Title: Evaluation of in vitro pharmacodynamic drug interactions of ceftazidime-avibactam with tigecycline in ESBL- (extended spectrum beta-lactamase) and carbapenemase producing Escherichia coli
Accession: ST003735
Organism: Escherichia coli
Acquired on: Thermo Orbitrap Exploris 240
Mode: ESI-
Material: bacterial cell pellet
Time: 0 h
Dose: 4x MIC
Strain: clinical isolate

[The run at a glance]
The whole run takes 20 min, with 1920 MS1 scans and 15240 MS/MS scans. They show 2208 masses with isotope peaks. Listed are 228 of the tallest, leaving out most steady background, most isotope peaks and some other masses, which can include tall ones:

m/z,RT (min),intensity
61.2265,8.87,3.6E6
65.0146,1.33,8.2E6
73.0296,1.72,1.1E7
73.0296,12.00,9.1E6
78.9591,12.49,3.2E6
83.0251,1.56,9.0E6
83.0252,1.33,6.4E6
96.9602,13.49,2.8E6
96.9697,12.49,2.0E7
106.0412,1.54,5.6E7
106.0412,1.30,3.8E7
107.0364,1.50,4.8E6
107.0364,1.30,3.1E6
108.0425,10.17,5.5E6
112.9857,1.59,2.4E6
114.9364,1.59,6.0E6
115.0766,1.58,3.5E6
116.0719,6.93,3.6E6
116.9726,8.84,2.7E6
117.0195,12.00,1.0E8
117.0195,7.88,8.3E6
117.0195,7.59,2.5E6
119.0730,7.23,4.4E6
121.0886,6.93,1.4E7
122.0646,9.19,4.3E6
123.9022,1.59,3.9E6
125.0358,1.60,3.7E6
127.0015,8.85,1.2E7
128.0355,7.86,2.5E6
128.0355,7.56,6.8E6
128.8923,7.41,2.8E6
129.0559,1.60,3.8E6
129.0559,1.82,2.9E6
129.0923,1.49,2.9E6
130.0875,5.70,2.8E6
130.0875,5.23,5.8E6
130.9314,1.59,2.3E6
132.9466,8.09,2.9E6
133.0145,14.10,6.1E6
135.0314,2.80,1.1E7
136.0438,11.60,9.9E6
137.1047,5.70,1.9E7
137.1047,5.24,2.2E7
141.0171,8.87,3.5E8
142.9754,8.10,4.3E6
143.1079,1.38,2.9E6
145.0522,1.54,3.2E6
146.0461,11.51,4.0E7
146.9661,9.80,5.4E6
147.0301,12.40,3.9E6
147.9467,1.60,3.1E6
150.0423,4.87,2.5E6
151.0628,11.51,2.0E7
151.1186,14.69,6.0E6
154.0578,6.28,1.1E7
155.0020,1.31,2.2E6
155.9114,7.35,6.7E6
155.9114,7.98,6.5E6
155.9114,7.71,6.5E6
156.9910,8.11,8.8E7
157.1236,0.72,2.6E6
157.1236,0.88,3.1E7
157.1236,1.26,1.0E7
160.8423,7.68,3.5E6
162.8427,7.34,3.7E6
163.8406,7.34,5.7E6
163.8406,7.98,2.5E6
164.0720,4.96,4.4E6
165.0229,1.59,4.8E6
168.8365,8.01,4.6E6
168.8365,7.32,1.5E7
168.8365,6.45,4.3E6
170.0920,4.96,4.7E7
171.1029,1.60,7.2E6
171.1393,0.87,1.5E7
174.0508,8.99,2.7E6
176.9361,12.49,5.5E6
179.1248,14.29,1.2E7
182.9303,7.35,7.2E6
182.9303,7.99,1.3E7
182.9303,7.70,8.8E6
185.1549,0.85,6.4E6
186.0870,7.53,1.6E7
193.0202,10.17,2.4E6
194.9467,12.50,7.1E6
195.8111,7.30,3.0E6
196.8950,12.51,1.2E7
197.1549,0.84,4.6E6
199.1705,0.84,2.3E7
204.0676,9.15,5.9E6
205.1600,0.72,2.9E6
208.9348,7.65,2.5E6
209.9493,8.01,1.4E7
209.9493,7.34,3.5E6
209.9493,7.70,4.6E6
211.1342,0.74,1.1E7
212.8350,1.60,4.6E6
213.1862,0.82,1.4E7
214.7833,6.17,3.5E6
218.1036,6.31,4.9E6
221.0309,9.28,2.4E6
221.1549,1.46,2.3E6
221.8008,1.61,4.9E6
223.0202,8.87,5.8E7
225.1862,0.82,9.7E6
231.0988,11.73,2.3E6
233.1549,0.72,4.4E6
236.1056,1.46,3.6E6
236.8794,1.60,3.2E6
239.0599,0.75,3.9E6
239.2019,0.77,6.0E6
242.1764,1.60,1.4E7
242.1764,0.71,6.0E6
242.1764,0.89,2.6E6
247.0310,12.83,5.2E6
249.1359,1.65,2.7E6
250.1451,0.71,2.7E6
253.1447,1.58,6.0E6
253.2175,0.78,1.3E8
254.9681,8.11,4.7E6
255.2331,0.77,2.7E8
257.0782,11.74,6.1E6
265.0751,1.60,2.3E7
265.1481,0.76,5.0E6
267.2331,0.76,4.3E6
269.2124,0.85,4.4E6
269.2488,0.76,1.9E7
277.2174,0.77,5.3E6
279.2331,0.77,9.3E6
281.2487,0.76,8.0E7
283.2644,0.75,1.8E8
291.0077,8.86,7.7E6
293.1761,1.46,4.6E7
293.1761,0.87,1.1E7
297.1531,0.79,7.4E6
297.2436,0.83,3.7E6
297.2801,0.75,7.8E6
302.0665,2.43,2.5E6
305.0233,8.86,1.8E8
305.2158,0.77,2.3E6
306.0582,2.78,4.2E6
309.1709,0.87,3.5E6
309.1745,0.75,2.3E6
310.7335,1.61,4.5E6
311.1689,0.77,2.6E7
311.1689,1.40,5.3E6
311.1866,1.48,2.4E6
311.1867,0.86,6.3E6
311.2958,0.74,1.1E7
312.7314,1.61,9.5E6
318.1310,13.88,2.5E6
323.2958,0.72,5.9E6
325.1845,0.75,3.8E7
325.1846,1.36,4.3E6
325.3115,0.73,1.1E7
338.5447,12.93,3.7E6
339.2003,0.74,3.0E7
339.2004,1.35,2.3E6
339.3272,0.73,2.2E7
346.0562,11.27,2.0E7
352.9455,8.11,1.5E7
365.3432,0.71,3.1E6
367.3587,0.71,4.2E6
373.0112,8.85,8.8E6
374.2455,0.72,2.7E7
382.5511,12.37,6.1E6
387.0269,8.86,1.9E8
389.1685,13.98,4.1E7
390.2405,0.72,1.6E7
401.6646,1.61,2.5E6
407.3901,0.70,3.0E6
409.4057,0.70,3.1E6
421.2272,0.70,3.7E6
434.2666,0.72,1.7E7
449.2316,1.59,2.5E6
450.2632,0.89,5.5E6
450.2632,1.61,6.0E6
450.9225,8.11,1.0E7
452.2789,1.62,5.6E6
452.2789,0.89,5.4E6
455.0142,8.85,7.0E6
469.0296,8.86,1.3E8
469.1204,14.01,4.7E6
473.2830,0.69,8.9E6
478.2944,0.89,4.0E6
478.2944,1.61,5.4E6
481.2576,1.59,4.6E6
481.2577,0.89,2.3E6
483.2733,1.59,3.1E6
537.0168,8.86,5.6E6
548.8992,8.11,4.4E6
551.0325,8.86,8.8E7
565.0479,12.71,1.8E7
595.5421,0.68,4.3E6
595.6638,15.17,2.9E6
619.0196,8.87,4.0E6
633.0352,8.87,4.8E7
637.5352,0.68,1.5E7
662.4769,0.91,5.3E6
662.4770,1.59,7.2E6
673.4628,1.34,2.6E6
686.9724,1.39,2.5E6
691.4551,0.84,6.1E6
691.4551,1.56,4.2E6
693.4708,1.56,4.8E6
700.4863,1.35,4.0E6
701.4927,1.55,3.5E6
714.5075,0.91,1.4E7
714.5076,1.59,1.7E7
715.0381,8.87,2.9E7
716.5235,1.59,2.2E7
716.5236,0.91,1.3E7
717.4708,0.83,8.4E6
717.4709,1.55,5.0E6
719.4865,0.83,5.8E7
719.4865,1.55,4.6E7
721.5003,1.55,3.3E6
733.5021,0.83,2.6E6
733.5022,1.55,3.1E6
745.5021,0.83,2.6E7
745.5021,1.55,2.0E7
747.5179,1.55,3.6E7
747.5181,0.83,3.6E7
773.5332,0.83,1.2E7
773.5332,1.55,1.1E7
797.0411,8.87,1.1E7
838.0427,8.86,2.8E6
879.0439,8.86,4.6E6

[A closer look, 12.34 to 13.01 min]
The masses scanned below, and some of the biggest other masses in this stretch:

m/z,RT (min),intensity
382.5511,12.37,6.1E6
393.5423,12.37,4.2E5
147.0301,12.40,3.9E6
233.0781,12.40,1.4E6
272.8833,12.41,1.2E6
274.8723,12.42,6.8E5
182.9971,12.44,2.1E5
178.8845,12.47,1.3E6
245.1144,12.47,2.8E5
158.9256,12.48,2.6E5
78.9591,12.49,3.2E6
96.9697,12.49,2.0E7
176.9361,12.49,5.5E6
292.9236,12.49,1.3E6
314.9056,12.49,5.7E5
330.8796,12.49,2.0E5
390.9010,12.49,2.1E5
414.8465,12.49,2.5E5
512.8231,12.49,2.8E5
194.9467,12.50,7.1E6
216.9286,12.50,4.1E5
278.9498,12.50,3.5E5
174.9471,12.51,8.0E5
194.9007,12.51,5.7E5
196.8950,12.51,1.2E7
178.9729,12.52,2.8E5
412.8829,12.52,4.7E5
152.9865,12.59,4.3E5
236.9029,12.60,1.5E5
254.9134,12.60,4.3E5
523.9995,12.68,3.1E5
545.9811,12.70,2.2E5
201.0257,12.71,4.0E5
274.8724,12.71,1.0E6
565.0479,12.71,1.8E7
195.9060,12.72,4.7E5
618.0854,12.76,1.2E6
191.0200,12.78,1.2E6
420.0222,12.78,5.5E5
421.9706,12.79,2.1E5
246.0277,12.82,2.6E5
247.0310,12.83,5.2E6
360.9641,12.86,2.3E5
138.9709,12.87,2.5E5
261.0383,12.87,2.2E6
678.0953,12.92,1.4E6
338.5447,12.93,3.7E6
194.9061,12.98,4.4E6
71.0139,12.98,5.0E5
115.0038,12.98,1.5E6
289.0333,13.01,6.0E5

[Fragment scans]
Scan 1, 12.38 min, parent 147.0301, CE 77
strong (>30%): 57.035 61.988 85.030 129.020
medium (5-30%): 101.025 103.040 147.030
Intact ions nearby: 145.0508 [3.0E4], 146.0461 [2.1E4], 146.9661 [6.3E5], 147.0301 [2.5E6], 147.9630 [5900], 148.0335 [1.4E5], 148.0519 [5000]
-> C5H8O5, seen as [M-H]-. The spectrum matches 2-Hydroxyglutaric acid, O=C(O)CCC(O)C(=O)O (MSI level 2).
Annotated peaks:
  147.030: precursor
  129.020: C5H5O4- (H2O lost)
  103.040: C4H7O3- (CO2 lost)
  101.025: C4H5O3- (CH2O2 lost)
  85.030: C4H5O2- (CH2O3 lost)
  57.035: C3H5O- (C2H2O4 lost)

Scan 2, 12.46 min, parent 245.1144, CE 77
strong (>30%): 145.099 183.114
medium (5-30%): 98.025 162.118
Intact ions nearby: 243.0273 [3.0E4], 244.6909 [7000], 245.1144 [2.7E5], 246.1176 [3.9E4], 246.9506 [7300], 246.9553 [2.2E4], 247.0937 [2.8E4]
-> Likely formula C10H18N2O5 ([M-H]-, ion C10H17N2O5-). Likely class: Carboxylic acids and derivatives.
Chance of each structure for C10H18N2O5 [M-H]-:
  6-amino-2-(3-carboxypropanoylamino)hexanoic acid, NCCCCC(NC(=O)CCC(=O)O)C(=O)O, p=0.35
  something else, p=0.65
Annotated peaks:
  183.114: C9H15N2O2- (CH2O3 lost)
  145.099: C6H13N2O2-
  98.025: C4H4NO2-

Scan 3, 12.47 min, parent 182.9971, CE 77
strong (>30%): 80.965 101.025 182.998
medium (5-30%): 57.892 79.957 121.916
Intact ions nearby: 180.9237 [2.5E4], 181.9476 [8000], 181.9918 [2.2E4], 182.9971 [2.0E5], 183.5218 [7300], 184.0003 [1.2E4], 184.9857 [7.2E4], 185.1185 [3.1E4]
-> Ion formula probably C4H7O6S-.
Annotated peaks:
  182.998: precursor
  101.025: C4H5O3- (H2O3S lost)
  80.965: HO3S-

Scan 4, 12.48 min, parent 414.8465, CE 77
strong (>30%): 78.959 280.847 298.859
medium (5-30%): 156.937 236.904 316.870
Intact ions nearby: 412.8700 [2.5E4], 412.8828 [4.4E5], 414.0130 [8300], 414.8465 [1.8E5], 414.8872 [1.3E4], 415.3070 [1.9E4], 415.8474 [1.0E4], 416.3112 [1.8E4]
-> Reads as inorganic or metal-containing ion.

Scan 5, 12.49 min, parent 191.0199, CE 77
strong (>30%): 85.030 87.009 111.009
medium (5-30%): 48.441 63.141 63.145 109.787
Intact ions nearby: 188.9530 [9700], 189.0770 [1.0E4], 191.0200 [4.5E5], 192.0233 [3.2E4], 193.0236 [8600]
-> Likely Citric acid, O=C(O)CC(O)(CC(=O)O)C(=O)O or a close isomer (C6H8O7, [M-H]-). Likely class: Carboxylic acids and derivatives.
Chance of each structure for C6H8O7 [M-H]-:
  Citric acid, O=C(O)CC(O)(CC(=O)O)C(=O)O, p=0.44
  something else, p=0.56
Annotated peaks:
  111.009: C5H3O3- (CH4O4 lost)
  87.009: C3H3O3-
  85.030: C4H5O2-

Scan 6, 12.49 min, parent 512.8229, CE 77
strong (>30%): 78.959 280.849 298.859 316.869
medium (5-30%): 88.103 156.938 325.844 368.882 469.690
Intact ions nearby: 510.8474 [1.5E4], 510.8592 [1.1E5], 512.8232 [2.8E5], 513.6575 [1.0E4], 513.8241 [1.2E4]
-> Reads as inorganic or metal-containing ion.

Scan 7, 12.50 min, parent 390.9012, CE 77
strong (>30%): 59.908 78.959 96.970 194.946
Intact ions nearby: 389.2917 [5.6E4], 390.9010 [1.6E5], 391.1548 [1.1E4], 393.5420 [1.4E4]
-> Reads as inorganic or metal-containing ion.

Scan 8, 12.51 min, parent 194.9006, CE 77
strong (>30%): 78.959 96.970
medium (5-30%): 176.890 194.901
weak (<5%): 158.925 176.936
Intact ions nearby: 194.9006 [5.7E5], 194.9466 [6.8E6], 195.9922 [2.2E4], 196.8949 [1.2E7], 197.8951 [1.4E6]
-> Reads as inorganic or metal-containing ion. The spectrum may be mixed.

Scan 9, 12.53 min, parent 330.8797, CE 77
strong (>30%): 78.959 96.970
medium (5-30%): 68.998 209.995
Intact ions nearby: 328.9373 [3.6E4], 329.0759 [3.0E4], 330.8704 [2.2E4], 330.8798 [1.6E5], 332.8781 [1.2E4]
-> Reads as inorganic or metal-containing ion.

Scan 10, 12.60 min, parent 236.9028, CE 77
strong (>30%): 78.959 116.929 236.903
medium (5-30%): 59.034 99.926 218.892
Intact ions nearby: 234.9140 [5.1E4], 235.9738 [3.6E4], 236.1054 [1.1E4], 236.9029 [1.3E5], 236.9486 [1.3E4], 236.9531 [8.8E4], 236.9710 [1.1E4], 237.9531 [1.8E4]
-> Reads as inorganic or metal-containing ion.

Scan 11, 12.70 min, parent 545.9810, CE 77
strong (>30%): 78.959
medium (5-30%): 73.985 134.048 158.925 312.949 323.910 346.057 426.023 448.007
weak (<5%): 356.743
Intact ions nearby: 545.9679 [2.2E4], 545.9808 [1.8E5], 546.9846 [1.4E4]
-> Reads as inorganic or metal-containing ion. This scan alone may not settle the call.

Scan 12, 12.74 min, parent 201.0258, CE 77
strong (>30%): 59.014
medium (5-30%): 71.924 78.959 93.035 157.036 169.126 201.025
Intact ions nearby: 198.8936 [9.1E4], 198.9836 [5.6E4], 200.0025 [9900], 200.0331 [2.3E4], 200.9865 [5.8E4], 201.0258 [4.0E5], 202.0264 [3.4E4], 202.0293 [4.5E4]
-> Losses from the precursor: CO2 to 157.036. No confident formula. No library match.

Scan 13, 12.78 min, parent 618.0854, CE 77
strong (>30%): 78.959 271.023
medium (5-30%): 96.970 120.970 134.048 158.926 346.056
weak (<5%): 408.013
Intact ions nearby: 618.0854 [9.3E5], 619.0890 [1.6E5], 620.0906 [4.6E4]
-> Likely ADP-glycero-manno-heptose, Nc1ncnc2c1ncn2C1OC(COP(=O)(O)OP(=O)(O)OC2OC(C(O)CO)C(O)C(O)C2O)C(O)C1O or a close isomer (C17H27N5O16P2, [M-H]-). Likely class: Purine nucleotides.
Annotated peaks:
  134.048: C5H4N5-
  120.970: C2H2O4P-
  96.970: H2O4P-
  78.959: O3P-

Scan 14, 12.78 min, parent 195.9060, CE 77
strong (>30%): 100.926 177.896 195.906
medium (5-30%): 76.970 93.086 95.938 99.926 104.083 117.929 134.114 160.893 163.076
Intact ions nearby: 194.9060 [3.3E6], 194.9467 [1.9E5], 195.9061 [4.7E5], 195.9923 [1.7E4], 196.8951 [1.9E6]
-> Reads as inorganic or metal-containing ion.

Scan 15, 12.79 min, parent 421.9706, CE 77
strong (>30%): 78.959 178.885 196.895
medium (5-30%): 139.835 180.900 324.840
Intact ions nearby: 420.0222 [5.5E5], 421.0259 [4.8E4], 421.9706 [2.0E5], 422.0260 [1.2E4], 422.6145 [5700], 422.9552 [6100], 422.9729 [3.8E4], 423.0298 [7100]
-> Reads as inorganic or metal-containing ion.

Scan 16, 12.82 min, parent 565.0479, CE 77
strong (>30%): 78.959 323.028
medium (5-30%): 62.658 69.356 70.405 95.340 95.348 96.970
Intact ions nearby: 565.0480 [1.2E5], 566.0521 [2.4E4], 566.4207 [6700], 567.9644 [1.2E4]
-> Likely Uridine diphosphate glucose, O=c1nc(O)ccn1C1OC(COP(=O)(O)OP(=O)(O)OC2OC(CO)C(O)C(O)C2O)C(O)C1O or a close isomer (C15H24N2O17P2, [M-H]-). Likely class: Pyrimidine nucleotides.
Annotated peaks:
  323.028: C9H12N2O9P-
  96.970: H2O4P-
  78.959: O3P-

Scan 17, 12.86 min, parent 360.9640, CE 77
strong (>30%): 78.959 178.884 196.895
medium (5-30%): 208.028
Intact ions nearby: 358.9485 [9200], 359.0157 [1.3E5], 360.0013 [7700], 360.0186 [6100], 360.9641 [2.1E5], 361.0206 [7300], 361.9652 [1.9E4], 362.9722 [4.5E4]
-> Reads as inorganic or metal-containing ion.

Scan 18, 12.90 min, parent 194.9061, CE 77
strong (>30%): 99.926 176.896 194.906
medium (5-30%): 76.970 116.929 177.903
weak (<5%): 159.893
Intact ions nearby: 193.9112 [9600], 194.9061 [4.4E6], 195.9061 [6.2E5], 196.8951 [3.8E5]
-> Reads as inorganic or metal-containing ion.

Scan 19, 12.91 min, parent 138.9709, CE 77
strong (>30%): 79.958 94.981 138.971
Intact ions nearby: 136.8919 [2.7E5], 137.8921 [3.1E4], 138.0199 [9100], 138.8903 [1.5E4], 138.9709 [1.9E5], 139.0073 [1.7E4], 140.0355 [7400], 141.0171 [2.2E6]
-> Likely Sulfoacetic acid, O=C(O)CS(=O)(=O)O (C2H4O5S, [M-H]-). Likely class: Organic sulfonic acids and derivatives.
Chance of each structure for C2H4O5S [M-H]-:
  Sulfoacetic acid, O=C(O)CS(=O)(=O)O, p=0.80
  something else, p=0.20
Annotated peaks:
  138.971: precursor
  94.981: CH3O3S- (CO2 lost)

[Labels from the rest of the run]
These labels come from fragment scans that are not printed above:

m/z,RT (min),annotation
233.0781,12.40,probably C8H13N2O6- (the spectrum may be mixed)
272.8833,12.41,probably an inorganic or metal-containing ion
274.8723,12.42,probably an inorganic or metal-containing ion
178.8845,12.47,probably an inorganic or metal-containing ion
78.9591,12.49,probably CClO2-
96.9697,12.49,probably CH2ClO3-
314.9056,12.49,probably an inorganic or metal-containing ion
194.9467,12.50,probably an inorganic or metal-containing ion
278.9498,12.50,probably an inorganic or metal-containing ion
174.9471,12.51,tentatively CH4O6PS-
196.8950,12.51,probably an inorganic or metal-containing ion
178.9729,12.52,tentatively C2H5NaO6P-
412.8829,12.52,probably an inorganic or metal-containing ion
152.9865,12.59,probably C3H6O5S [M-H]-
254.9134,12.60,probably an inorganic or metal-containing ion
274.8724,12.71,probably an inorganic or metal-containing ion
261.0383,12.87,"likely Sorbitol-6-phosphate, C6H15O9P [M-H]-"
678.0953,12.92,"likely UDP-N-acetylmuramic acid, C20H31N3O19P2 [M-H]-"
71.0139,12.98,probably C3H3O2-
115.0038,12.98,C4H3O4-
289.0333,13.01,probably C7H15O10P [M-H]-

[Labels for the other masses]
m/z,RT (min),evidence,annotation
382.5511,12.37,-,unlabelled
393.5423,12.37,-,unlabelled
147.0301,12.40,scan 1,"putatively 2-Hydroxyglutaric acid, C5H8O5 [M-H]-"
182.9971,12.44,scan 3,tentatively C4H7O6S-
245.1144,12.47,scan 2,probably C10H18N2O5 [M-H]-
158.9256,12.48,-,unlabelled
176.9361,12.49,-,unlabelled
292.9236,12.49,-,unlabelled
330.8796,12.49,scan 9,probably an inorganic or metal-containing ion
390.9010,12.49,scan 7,probably an inorganic or metal-containing ion
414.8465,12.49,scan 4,probably an inorganic or metal-containing ion
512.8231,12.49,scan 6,probably an inorganic or metal-containing ion
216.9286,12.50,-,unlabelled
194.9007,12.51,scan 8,probably an inorganic or metal-containing ion
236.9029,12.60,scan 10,probably an inorganic or metal-containing ion
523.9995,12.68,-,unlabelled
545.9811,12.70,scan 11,probably an inorganic or metal-containing ion
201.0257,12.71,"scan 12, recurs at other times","unlabelled (perhaps background, or a peak's tail)"
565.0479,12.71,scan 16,"likely Uridine diphosphate glucose or an isomer, C15H24N2O17P2 [M-H]-"
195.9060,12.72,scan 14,probably an inorganic or metal-containing ion
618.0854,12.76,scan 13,"likely ADP-glycero-manno-heptose or an isomer, C17H27N5O16P2 [M-H]-"
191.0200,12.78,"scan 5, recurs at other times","likely Citric acid or an isomer, C6H8O7 [M-H]- (perhaps background, or a peak's tail)"
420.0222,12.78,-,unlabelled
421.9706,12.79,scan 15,probably an inorganic or metal-containing ion
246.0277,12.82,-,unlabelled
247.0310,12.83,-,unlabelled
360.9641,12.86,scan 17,probably an inorganic or metal-containing ion
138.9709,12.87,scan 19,"likely Sulfoacetic acid, C2H4O5S [M-H]-"
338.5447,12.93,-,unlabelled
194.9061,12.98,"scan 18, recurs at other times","probably an inorganic or metal-containing ion (perhaps background, or a peak's tail)"